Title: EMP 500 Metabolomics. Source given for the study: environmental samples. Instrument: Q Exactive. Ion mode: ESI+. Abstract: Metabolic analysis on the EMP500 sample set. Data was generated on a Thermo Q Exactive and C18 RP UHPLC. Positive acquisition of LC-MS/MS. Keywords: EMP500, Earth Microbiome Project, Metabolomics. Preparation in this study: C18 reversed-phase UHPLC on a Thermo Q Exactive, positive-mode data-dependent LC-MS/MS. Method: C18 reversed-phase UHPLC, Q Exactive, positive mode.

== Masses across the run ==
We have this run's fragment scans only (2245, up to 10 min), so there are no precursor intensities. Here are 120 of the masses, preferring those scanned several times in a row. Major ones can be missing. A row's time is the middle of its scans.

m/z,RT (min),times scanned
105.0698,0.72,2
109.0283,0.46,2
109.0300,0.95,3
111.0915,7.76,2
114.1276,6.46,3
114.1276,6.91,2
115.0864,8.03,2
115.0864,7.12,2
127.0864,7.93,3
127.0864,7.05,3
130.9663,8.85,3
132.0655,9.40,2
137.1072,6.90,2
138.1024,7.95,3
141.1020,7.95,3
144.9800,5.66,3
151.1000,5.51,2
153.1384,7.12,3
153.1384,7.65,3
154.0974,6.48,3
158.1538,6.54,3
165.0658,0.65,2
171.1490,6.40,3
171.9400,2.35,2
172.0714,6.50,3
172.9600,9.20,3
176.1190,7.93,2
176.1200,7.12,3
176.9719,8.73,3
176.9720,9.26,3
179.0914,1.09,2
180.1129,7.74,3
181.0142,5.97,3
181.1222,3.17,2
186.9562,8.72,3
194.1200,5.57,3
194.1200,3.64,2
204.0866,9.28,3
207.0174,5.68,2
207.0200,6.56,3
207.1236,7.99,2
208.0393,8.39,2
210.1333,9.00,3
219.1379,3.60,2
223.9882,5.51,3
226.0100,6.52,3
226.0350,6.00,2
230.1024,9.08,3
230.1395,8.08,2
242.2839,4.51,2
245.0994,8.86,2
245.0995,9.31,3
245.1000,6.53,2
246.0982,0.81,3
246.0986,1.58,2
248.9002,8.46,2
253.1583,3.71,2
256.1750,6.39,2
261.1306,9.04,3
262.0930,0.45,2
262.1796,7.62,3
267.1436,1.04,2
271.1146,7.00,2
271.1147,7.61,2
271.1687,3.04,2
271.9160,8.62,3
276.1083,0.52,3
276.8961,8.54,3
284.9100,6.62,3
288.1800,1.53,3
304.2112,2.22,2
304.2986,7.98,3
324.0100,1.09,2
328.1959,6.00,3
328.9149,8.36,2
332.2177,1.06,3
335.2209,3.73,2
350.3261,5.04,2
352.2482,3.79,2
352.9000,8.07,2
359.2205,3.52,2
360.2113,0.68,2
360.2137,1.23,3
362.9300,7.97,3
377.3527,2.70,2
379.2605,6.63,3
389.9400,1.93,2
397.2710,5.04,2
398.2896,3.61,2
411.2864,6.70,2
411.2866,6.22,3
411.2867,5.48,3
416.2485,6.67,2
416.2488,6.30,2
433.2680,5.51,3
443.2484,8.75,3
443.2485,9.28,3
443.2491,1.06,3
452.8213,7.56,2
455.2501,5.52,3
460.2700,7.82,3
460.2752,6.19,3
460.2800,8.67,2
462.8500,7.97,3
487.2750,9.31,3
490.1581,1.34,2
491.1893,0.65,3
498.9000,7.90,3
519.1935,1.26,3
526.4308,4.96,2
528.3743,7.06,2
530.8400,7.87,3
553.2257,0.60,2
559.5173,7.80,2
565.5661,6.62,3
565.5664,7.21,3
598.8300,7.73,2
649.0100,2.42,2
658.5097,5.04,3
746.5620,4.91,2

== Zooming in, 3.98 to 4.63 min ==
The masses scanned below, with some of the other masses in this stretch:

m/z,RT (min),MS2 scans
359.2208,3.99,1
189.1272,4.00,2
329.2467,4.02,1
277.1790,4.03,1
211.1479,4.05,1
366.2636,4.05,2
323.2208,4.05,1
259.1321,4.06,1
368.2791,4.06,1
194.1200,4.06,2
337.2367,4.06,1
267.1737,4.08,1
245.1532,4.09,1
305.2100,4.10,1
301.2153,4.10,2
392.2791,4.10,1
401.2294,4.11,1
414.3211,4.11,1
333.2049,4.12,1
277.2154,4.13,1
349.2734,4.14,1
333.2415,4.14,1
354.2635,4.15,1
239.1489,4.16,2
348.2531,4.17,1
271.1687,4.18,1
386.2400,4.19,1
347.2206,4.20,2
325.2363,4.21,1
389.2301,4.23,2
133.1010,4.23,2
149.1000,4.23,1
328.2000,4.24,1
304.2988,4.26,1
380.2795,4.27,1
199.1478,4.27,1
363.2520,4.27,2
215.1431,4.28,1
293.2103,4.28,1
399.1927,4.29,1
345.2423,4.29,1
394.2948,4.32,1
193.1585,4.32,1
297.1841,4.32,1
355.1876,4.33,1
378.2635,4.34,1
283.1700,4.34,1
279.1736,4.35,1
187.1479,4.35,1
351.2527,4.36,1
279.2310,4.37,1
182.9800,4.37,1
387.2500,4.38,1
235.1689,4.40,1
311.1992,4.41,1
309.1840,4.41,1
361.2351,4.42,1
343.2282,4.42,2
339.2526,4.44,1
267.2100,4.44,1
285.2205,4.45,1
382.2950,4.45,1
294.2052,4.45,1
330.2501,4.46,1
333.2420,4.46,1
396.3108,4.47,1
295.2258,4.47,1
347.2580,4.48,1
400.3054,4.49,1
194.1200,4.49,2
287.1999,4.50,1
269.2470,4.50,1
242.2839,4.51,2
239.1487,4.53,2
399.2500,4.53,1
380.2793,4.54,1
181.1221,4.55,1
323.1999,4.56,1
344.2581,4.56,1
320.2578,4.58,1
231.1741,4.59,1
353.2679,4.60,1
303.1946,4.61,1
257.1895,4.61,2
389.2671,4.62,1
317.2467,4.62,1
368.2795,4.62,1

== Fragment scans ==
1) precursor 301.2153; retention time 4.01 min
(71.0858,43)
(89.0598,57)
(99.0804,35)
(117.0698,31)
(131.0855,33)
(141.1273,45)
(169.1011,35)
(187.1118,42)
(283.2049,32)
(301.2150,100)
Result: Ion formula C20H29O2+; adduct and structure open.
Peak formulas, by exact mass: m/z 71.0858 C5H11+ | m/z 99.0804 C6H11O+ | m/z 117.0698 C9H9+ | m/z 131.0855 C10H11+ | m/z 141.1273 C9H17O+ | m/z 169.1011 C13H13+ | m/z 187.1118 C13H15O+ | m/z 283.2049 C20H27O+ (H2O lost) | m/z 301.2150 C20H29O2+ precursor

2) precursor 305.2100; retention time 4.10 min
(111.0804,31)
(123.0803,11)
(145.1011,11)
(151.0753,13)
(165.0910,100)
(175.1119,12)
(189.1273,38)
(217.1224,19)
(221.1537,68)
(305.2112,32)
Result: Likely formula C19H28O3 ([M+H]+, ion C19H29O3+).
Peak formulas, by exact mass: m/z 111.0804 C7H11O+ | m/z 123.0803 C8H11O+ | m/z 145.1011 C11H13+ | m/z 151.0753 C9H11O2+ | m/z 165.0910 C10H13O2+ | m/z 175.1119 C12H15O+ | m/z 189.1273 C13H17O+ | m/z 217.1224 C14H17O2+ (C5H12O lost) | m/z 221.1537 C14H21O2+ (C5H8O lost) | m/z 305.2112 C19H29O3+ precursor

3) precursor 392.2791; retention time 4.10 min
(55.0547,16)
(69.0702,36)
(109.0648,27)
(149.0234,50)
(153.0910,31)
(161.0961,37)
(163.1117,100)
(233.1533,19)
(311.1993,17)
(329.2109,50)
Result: Best ion formula, uncertain: C23H38NO4+.
Peak formulas, by exact mass: m/z 55.0547 C4H7+ | m/z 69.0702 C5H9+ | m/z 109.0648 C7H9O+ | m/z 149.0234 C8H5O3+ | m/z 153.0910 C9H13O2+ | m/z 161.0961 C11H13O+ | m/z 163.1117 C11H15O+ | m/z 233.1533 C15H21O2+ | m/z 311.1993 C21H27O2+ | m/z 329.2109 C21H29O3+

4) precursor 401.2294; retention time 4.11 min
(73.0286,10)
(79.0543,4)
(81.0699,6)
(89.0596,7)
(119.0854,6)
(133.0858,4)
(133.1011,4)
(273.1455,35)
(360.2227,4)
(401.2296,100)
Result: Likely formula C22H34O5 ([M+Na]+, ion C22H34NaO5+).
Peak formulas, by exact mass: m/z 73.0286 C3H5O2+ | m/z 79.0543 C6H7+ | m/z 81.0699 C6H9+ | m/z 119.0854 C9H11+ | m/z 133.1011 C10H13+ | m/z 273.1455 C15H22NaO3+ | m/z 401.2296 C22H34NaO5+ precursor

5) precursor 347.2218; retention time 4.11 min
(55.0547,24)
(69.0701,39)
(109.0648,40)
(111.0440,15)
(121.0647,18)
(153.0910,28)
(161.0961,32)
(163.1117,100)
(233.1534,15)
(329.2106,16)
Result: Likely formula C21H30O4 ([M+H]+, ion C21H31O4+).
Chance of each structure for C21H30O4 [M+H]+: Corticosterone, CC12CCC(=O)C=C1CCC1C2C(O)CC2(C)C(C(=O)CO)CCC12, p=0.15 | CC(C)=CC1OC(C)(CCC(=O)O)C2=C1C(C)C1CCC(C)C1C2=O, p=0.06 | CCC(C)=CC(=O)OC1c2c(C)coc2CC2(O)CCCC(C)C12C, p=0.04 | CC(=CCCc1ccoc1)CC(O)CC(C)CCCC1=CC(=O)OC1 (in silico), p=0.03 | none of these, p=0.72
Peak formulas, by exact mass: m/z 55.0547 C4H7+ | m/z 69.0701 C5H9+ | m/z 109.0648 C7H9O+ | m/z 111.0440 C6H7O2+ | m/z 121.0647 C8H9O+ | m/z 153.0910 C9H13O2+ | m/z 161.0961 C11H13O+ | m/z 163.1117 C11H15O+ | m/z 233.1534 C15H21O2+ | m/z 329.2106 C21H29O3+ (H2O lost)

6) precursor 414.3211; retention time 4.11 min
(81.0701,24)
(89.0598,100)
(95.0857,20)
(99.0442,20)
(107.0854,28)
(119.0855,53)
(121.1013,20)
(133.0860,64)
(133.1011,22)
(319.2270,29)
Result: Likely formula C23H40O5 ([M+NH4]+, ion C23H44NO5+).
Chance of each structure for C23H40O5 [M+NH4]+: Pimilprost, CCCCC(C)CC(O)C=CC1C(O)CC2CC(CCOCC(=O)OC)CC21, p=0.14 | CCCCC(C)CC(O)C=CC1C(O)CC(=O)C1CCCCCCC(=O)OC, p=0.03 | none of these, p=0.83
Peak formulas, by exact mass: m/z 81.0701 C6H9+ | m/z 95.0857 C7H11+ | m/z 99.0442 C5H7O2+ | m/z 107.0854 C8H11+ | m/z 119.0855 C9H11+ | m/z 121.1013 C9H13+ | m/z 133.1011 C10H13+ | m/z 319.2270 C20H31O3+

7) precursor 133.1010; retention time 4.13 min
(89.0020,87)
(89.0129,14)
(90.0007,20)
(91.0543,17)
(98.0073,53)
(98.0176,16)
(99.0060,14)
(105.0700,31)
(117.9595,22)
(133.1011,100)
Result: Neutral losses: C2H4 to 105.0700, C3H6 to 91.0543. Small ions: 105.0700 C8H9+, 91.0543 C7H7+.

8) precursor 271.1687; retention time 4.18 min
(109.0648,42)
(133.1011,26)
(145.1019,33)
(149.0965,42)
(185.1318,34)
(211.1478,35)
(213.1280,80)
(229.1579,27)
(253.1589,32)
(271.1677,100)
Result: Ion formula C18H23O2+; adduct and structure open.
Peak formulas, by exact mass: m/z 109.0648 C7H9O+ | m/z 133.1011 C10H13+ | m/z 145.1019 C11H13+ | m/z 149.0965 C10H13O+ | m/z 185.1318 C14H17+ (C4H6O2 lost) | m/z 211.1478 C16H19+ (C2H4O2 lost) | m/z 213.1280 C15H17O+ (C3H6O lost) | m/z 229.1579 C16H21O+ (C2H2O lost) | m/z 253.1589 C18H21O+ (H2O lost) | m/z 271.1677 C18H23O2+ precursor

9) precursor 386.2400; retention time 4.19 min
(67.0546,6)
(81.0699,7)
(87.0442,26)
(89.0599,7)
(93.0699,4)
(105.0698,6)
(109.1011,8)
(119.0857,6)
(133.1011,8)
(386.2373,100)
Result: Small ions: 133.1011 C10H13+, 119.0857 C9H11+, 109.1011 C8H13+, 105.0698 C8H9+, 93.0699 C7H9+, 89.0599 C4H9O2+, 87.0442 C4H7O2+, 81.0699 C6H9+, 67.0546 C5H7+.

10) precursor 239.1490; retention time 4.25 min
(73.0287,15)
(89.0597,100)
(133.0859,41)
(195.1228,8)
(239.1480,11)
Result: Ion formula C10H23O6+; adduct and structure open. Class: Organooxygen compounds.
Peak formulas, by exact mass: m/z 73.0287 C3H5O2+ | m/z 89.0597 C4H9O2+ | m/z 133.0859 C6H13O3+ | m/z 195.1228 C8H19O5+ (C2H4O lost) | m/z 239.1480 C10H23O6+ precursor

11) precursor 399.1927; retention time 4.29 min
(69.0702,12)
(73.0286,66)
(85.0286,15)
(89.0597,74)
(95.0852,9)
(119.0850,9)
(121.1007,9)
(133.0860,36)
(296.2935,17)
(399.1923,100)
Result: Best ion formula, uncertain: C22H32KO4+. Another ion of the same compound would help confirm this.
Peak formulas, by exact mass: m/z 69.0702 C5H9+ | m/z 73.0286 C3H5O2+ | m/z 85.0286 C4H5O2+ | m/z 95.0852 C7H11+ | m/z 119.0850 C9H11+ | m/z 121.1007 C9H13+ | m/z 399.1923 C22H32KO4+ precursor

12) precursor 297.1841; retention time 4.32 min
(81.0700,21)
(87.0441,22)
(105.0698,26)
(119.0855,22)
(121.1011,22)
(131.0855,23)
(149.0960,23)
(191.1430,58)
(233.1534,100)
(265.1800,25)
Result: Best ion formula, uncertain: C20H25O2+.
Peak formulas, by exact mass: m/z 81.0700 C6H9+ | m/z 87.0441 C4H7O2+ | m/z 105.0698 C8H9+ | m/z 119.0855 C9H11+ | m/z 121.1011 C9H13+ | m/z 131.0855 C10H11+ | m/z 149.0960 C10H13O+ | m/z 191.1430 C13H19O+ | m/z 233.1534 C15H21O2+ (C5H4 lost)

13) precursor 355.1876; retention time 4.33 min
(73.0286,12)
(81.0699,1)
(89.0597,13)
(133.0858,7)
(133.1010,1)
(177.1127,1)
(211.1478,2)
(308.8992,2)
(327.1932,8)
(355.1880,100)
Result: Neutral losses: CO to 327.1932. Ranked ion formulas (unconfirmed): C15H32O7P+, score 0.56; C20H28NaO4+, score 0.11. If right, neutral C15H31O7P, [M+H]+. Assuming C15H32O7P+: assigned product ions: 327.1932 C14H32O6P+, 177.1127 C8H17O4+, 133.1010 C10H13+, 133.0858 C6H13O3+, 89.0597 C4H9O2+, 81.0699 C6H9+, 73.0286 C3H5O2+.

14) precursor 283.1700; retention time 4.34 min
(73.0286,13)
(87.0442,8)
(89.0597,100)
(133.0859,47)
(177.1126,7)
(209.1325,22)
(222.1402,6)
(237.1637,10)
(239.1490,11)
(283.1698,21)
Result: Ion formula C19H23O2+; adduct and structure open.
Peak formulas, by exact mass: m/z 73.0286 C3H5O2+ | m/z 87.0442 C4H7O2+ | m/z 209.1325 C16H17+ (C3H6O2 lost) | m/z 237.1637 C18H21+ (CH2O2 lost) | m/z 283.1698 C19H23O2+ precursor

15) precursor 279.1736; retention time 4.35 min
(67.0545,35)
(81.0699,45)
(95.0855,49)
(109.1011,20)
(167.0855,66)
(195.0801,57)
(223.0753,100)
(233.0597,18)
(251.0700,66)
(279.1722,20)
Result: Ion formula C20H23O+; adduct and structure open. This scan alone may not settle the call.
Peak formulas, by exact mass: m/z 67.0545 C5H7+ | m/z 81.0699 C6H9+ | m/z 95.0855 C7H11+ | m/z 109.1011 C8H13+ | m/z 167.0855 C13H11+ | m/z 195.0801 C14H11O+ (C6H12 lost) | m/z 279.1722 C20H23O+ precursor

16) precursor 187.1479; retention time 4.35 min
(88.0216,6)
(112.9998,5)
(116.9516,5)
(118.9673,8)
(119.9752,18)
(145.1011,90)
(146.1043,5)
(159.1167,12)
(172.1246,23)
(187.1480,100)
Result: Best ion formula, uncertain: C14H19+.
Peak formulas, by exact mass: m/z 145.1011 C11H13+ (C3H6 lost) | m/z 159.1167 C12H15+ (C2H4 lost) | m/z 172.1246 C13H16+• | m/z 187.1480 C14H19+ precursor

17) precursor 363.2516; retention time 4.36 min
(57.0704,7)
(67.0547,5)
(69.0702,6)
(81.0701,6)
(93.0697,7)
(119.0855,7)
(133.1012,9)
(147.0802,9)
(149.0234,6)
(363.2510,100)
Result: Best ion formula, uncertain: C22H35O4+.
Peak formulas, by exact mass: m/z 57.0704 C4H9+ | m/z 67.0547 C5H7+ | m/z 69.0702 C5H9+ | m/z 81.0701 C6H9+ | m/z 93.0697 C7H9+ | m/z 119.0855 C9H11+ | m/z 133.1012 C10H13+ | m/z 147.0802 C10H11O+ | m/z 149.0234 C8H5O3+ | m/z 363.2510 C22H35O4+ precursor

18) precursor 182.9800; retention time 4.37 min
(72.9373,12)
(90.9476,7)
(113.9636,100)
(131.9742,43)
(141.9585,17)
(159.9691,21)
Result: Likely inorganic or metal-containing ion.

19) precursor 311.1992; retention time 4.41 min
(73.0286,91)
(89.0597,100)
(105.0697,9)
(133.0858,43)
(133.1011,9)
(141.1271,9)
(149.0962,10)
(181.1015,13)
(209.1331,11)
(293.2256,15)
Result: Best ion formula, uncertain: C21H27O2+.
Peak formulas, by exact mass: m/z 73.0286 C3H5O2+ | m/z 105.0697 C8H9+ | m/z 133.1011 C10H13+ | m/z 141.1271 C9H17O+ | m/z 149.0962 C10H13O+ | m/z 181.1015 C14H13+ | m/z 209.1331 C16H17+

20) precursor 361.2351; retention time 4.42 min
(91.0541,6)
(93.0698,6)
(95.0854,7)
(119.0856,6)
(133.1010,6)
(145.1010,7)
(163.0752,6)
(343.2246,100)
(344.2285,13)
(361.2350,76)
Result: Likely formula C20H34O4 ([M+Na]+, ion C20H34NaO4+).
Peak formulas, by exact mass: m/z 91.0541 C7H7+ | m/z 93.0698 C7H9+ | m/z 95.0854 C7H11+ | m/z 119.0856 C9H11+ | m/z 133.1010 C10H13+ | m/z 145.1010 C11H13+ | m/z 163.0752 C10H11O2+ | m/z 343.2246 C20H32NaO3+ (H2O lost) | m/z 361.2350 C20H34NaO4+ precursor

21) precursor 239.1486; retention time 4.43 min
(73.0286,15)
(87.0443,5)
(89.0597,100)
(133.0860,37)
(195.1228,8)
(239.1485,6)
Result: Ion formula C10H23O6+; adduct and structure open.
Peak formulas, by exact mass: m/z 73.0286 C3H5O2+ | m/z 87.0443 C4H7O2+ | m/z 89.0597 C4H9O2+ | m/z 133.0860 C6H13O3+ | m/z 195.1228 C8H19O5+ (C2H4O lost) | m/z 239.1485 C10H23O6+ precursor

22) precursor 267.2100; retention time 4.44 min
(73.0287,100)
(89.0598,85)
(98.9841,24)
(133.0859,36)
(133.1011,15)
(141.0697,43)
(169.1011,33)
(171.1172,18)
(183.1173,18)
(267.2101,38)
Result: Ion formula C20H27+; adduct and structure open. This scan alone may not settle the call. Some main peaks are unassigned, so the spectrum may be mixed.

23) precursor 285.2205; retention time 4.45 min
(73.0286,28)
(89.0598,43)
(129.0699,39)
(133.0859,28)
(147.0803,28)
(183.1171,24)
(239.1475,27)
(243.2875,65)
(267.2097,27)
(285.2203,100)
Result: Best ion formula, uncertain: C20H29O+.
Peak formulas, by exact mass: m/z 129.0699 C10H9+ | m/z 147.0803 C10H11O+ | m/z 183.1171 C14H15+ | m/z 267.2097 C20H27+ (H2O lost) | m/z 285.2203 C20H29O+ precursor

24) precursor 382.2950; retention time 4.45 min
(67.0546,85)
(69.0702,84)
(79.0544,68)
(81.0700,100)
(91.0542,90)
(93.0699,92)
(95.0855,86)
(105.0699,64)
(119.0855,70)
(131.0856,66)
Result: Ion formula C22H40NO4+; adduct and structure open.
Peak formulas, by exact mass: m/z 67.0546 C5H7+ | m/z 69.0702 C5H9+ | m/z 79.0544 C6H7+ | m/z 81.0700 C6H9+ | m/z 91.0542 C7H7+ | m/z 93.0699 C7H9+ | m/z 95.0855 C7H11+ | m/z 105.0699 C8H9+ | m/z 119.0855 C9H11+ | m/z 131.0856 C10H11+

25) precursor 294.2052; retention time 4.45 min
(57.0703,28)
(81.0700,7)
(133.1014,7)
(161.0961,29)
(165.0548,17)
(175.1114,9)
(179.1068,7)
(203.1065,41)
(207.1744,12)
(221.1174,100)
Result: Likely formula C17H24O3 ([M+NH4]+, ion C17H28NO3+).
Peak formulas, by exact mass: m/z 57.0703 C4H9+ | m/z 81.0700 C6H9+ | m/z 133.1014 C10H13+ | m/z 161.0961 C11H13O+ | m/z 165.0548 C9H9O3+ | m/z 175.1114 C12H15O+ | m/z 179.1068 C11H15O2+ | m/z 207.1744 C14H23O+ (C3H5NO2 lost) | m/z 221.1174 C13H17O3+ (C4H11N lost)

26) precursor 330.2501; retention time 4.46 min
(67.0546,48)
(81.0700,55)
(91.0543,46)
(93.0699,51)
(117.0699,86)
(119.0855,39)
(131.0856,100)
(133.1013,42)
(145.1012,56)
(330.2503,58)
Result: Best ion formula, uncertain: C22H33O2+. The selected precursor is its M+1 isotope peak.

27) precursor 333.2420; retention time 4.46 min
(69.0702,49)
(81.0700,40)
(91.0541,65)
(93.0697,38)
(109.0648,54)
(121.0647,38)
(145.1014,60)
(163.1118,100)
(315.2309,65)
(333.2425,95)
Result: Ion formula C21H33O3+; adduct and structure open.
Peak formulas, by exact mass: m/z 69.0702 C5H9+ | m/z 81.0700 C6H9+ | m/z 91.0541 C7H7+ | m/z 93.0697 C7H9+ | m/z 109.0648 C7H9O+ | m/z 121.0647 C8H9O+ | m/z 145.1014 C11H13+ | m/z 163.1118 C11H15O+ | m/z 315.2309 C21H31O2+ (H2O lost) | m/z 333.2425 C21H33O3+ precursor

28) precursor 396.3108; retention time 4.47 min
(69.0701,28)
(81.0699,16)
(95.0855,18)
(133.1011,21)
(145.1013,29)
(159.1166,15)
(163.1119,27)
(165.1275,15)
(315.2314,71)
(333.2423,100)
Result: Likely formula C23H38O4 ([M+NH4]+, ion C23H42NO4+).
Peak formulas, by exact mass: m/z 69.0701 C5H9+ | m/z 81.0699 C6H9+ | m/z 95.0855 C7H11+ | m/z 133.1011 C10H13+ | m/z 145.1013 C11H13+ | m/z 159.1166 C12H15+ | m/z 163.1119 C11H15O+ | m/z 165.1275 C11H17O+ | m/z 315.2314 C21H31O2+ | m/z 333.2423 C21H33O3+

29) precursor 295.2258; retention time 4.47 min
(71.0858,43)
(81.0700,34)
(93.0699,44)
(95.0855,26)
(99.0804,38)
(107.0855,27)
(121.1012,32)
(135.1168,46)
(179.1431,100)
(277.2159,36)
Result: [M+H]+ of FA 18:3;O, C18H30O3; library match, given at the level the spectrum supports. The places of the oxygens and of any double bond are not determined.
Peak formulas, by exact mass: m/z 71.0858 C5H11+ | m/z 81.0700 C6H9+ | m/z 93.0699 C7H9+ | m/z 95.0855 C7H11+ | m/z 99.0804 C6H11O+ | m/z 107.0855 C8H11+ | m/z 121.1012 C9H13+ | m/z 135.1168 C10H15+ | m/z 179.1431 C12H19O+ | m/z 277.2159 C18H29O2+ (H2O lost)

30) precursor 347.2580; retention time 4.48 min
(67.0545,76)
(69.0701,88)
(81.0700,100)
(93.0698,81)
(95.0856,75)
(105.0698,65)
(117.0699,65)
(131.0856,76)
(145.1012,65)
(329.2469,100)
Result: Ion formula C22H35O3+; adduct and structure open.
Peak formulas, by exact mass: m/z 67.0545 C5H7+ | m/z 69.0701 C5H9+ | m/z 81.0700 C6H9+ | m/z 93.0698 C7H9+ | m/z 95.0856 C7H11+ | m/z 105.0698 C8H9+ | m/z 117.0699 C9H9+ | m/z 131.0856 C10H11+ | m/z 145.1012 C11H13+ | m/z 329.2469 C22H33O2+ (H2O lost)

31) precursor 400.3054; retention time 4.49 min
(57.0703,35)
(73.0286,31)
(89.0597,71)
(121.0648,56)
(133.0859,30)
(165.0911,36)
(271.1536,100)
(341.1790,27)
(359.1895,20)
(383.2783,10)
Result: Likely Triton X-45(n=4), CC(C)(C)CC(C)(C)c1ccc(OCCOCCOCCOCCO)cc1 (C22H38O5, [M+NH4]+).
Chance of each structure for C22H38O5 [M+NH4]+: Triton X-45(n=4), CC(C)(C)CC(C)(C)c1ccc(OCCOCCOCCOCCO)cc1, p=0.77 | none of these, p=0.23
Peak formulas, by exact mass: m/z 57.0703 C4H9+ | m/z 73.0286 C3H5O2+ | m/z 121.0648 C8H9O+ | m/z 165.0911 C10H13O2+ | m/z 271.1536 C14H23O5+ | m/z 383.2783 C22H39O5+ (NH3 lost)

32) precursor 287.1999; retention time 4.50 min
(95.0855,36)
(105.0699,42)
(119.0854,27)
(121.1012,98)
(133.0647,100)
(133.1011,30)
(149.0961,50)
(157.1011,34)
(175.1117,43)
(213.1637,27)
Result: Ion formula C19H27O2+; adduct and structure open.
Peak formulas, by exact mass: m/z 95.0855 C7H11+ | m/z 105.0699 C8H9+ | m/z 119.0854 C9H11+ | m/z 121.1012 C9H13+ | m/z 133.0647 C9H9O+ | m/z 133.1011 C10H13+ | m/z 149.0961 C10H13O+ | m/z 157.1011 C12H13+ | m/z 175.1117 C12H15O+ | m/z 213.1637 C16H21+ (C3H6O2 lost)

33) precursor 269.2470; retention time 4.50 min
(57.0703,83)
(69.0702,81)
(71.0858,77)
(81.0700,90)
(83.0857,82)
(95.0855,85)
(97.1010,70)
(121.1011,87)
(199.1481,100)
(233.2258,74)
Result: Ion formula C17H33O2+; adduct and structure open.
Peak formulas, by exact mass: m/z 57.0703 C4H9+ | m/z 69.0702 C5H9+ | m/z 71.0858 C5H11+ | m/z 81.0700 C6H9+ | m/z 83.0857 C6H11+ | m/z 95.0855 C7H11+ | m/z 97.1010 C7H13+ | m/z 121.1011 C9H13+ | m/z 233.2258 C17H29+ (2 H2O lost)

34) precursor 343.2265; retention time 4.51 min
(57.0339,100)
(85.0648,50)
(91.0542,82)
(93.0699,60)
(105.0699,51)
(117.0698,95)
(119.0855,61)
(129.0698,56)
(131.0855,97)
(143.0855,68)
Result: Ion formula C22H31O3+; adduct and structure open.
Peak formulas, by exact mass: m/z 57.0339 C3H5O+ | m/z 85.0648 C5H9O+ | m/z 91.0542 C7H7+ | m/z 93.0699 C7H9+ | m/z 105.0699 C8H9+ | m/z 117.0698 C9H9+ | m/z 119.0855 C9H11+ | m/z 129.0698 C10H9+ | m/z 131.0855 C10H11+ | m/z 143.0855 C11H11+

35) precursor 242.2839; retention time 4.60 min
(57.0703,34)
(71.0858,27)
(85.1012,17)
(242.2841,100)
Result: Ion formula C16H36N+; adduct and structure open.
Peak formulas, by exact mass: m/z 57.0703 C4H9+ | m/z 71.0858 C5H11+ | m/z 85.1012 C6H13+ | m/z 242.2841 C16H36N+ precursor

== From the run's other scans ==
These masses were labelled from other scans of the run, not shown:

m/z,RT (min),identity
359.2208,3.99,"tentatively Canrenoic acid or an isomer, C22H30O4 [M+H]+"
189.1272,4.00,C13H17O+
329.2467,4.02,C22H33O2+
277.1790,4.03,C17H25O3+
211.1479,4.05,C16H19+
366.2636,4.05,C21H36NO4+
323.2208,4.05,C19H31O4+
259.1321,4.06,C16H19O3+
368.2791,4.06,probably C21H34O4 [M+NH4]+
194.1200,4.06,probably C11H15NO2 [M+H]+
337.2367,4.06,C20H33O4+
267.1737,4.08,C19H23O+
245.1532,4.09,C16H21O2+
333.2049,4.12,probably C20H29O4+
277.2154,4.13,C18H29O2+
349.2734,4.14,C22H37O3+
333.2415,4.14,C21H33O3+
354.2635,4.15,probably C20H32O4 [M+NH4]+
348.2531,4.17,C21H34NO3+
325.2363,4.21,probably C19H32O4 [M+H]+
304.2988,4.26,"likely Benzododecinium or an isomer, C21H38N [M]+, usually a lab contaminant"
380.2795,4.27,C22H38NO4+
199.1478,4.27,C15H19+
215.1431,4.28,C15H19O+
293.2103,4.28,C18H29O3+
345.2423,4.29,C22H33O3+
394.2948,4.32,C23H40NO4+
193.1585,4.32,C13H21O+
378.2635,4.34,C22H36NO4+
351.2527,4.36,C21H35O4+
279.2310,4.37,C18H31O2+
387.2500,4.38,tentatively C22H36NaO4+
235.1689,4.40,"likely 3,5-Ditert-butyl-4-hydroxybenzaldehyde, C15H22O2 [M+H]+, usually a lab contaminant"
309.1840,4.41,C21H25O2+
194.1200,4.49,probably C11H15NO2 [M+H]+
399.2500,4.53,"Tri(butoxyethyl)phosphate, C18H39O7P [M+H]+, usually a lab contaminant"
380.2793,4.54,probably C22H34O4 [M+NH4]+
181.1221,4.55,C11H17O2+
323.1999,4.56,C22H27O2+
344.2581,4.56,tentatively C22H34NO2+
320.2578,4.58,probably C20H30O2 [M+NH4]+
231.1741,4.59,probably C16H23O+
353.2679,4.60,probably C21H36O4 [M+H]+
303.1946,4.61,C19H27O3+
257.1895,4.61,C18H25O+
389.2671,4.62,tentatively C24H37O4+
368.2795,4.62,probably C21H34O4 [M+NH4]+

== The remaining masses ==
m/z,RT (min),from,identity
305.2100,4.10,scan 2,probably C19H28O3 [M+H]+
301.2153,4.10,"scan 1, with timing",probably [M+H-2H2O]+ of the molecule that gives 354.2635 (C20H32O4)
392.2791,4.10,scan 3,tentatively C23H38NO4+
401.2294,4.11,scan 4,probably C22H34O5 [M+Na]+
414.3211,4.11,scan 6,probably C23H40O5 [M+NH4]+
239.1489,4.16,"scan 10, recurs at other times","C10H23O6+ (perhaps background, or a peak's tail)"
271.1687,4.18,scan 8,C18H23O2+
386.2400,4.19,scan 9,unknown
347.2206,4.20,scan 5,probably C21H30O4 [M+H]+
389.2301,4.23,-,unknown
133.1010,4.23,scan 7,unknown
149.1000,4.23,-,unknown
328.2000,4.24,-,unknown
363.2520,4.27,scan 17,tentatively C22H35O4+
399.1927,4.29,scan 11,tentatively C22H32KO4+
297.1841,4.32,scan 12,tentatively C20H25O2+
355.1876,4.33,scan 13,unknown
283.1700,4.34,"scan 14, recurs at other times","C19H23O2+ (perhaps background, or a peak's tail)"
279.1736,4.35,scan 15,probably C20H23O+
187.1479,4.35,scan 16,tentatively C14H19+
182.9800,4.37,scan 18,probably an inorganic or metal-containing ion
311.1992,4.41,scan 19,tentatively C21H27O2+
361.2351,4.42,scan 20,probably C20H34O4 [M+Na]+
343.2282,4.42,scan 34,C22H31O3+
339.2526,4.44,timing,probably [M+H]+ of the molecule that gives 361.2351 (C20H34O4)
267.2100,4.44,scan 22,probably C20H27+ (the spectrum may be mixed)
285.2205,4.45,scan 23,tentatively C20H29O+
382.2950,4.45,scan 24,C22H40NO4+
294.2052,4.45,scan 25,probably C17H24O3 [M+NH4]+
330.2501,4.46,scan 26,perhaps an isotope peak of C22H33O2+
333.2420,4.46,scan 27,C21H33O3+
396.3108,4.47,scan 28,probably C23H38O4 [M+NH4]+
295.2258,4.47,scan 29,"putatively FA 18:3;O, C18H30O3 [M+H]+"
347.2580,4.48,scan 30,C22H35O3+
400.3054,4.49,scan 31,"likely Triton X-45(n=4), C22H38O5 [M+NH4]+, usually a lab contaminant"
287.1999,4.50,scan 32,C19H27O2+
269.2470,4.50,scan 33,C17H33O2+
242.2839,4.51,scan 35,C16H36N+
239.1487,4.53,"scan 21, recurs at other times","C10H23O6+ (perhaps background, or a peak's tail)"
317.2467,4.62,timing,probably [M+H-2H2O]+ of the molecule that gives 353.2679 (C21H36O4)

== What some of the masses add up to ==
- At 4.15 min, 2 masses probably come from one molecule, C20H32O4: 354.2635 [M+NH4]+ and 301.2153 [M+H-2H2O]+.
- At 4.42 min, 2 masses probably come from one molecule, C20H34O4: 361.2351 [M+Na]+ and 339.2526 [M+H]+.
- At 4.60 min, 2 masses probably come from one molecule, C21H36O4: 353.2679 [M+H]+ and 317.2467 [M+H-2H2O]+.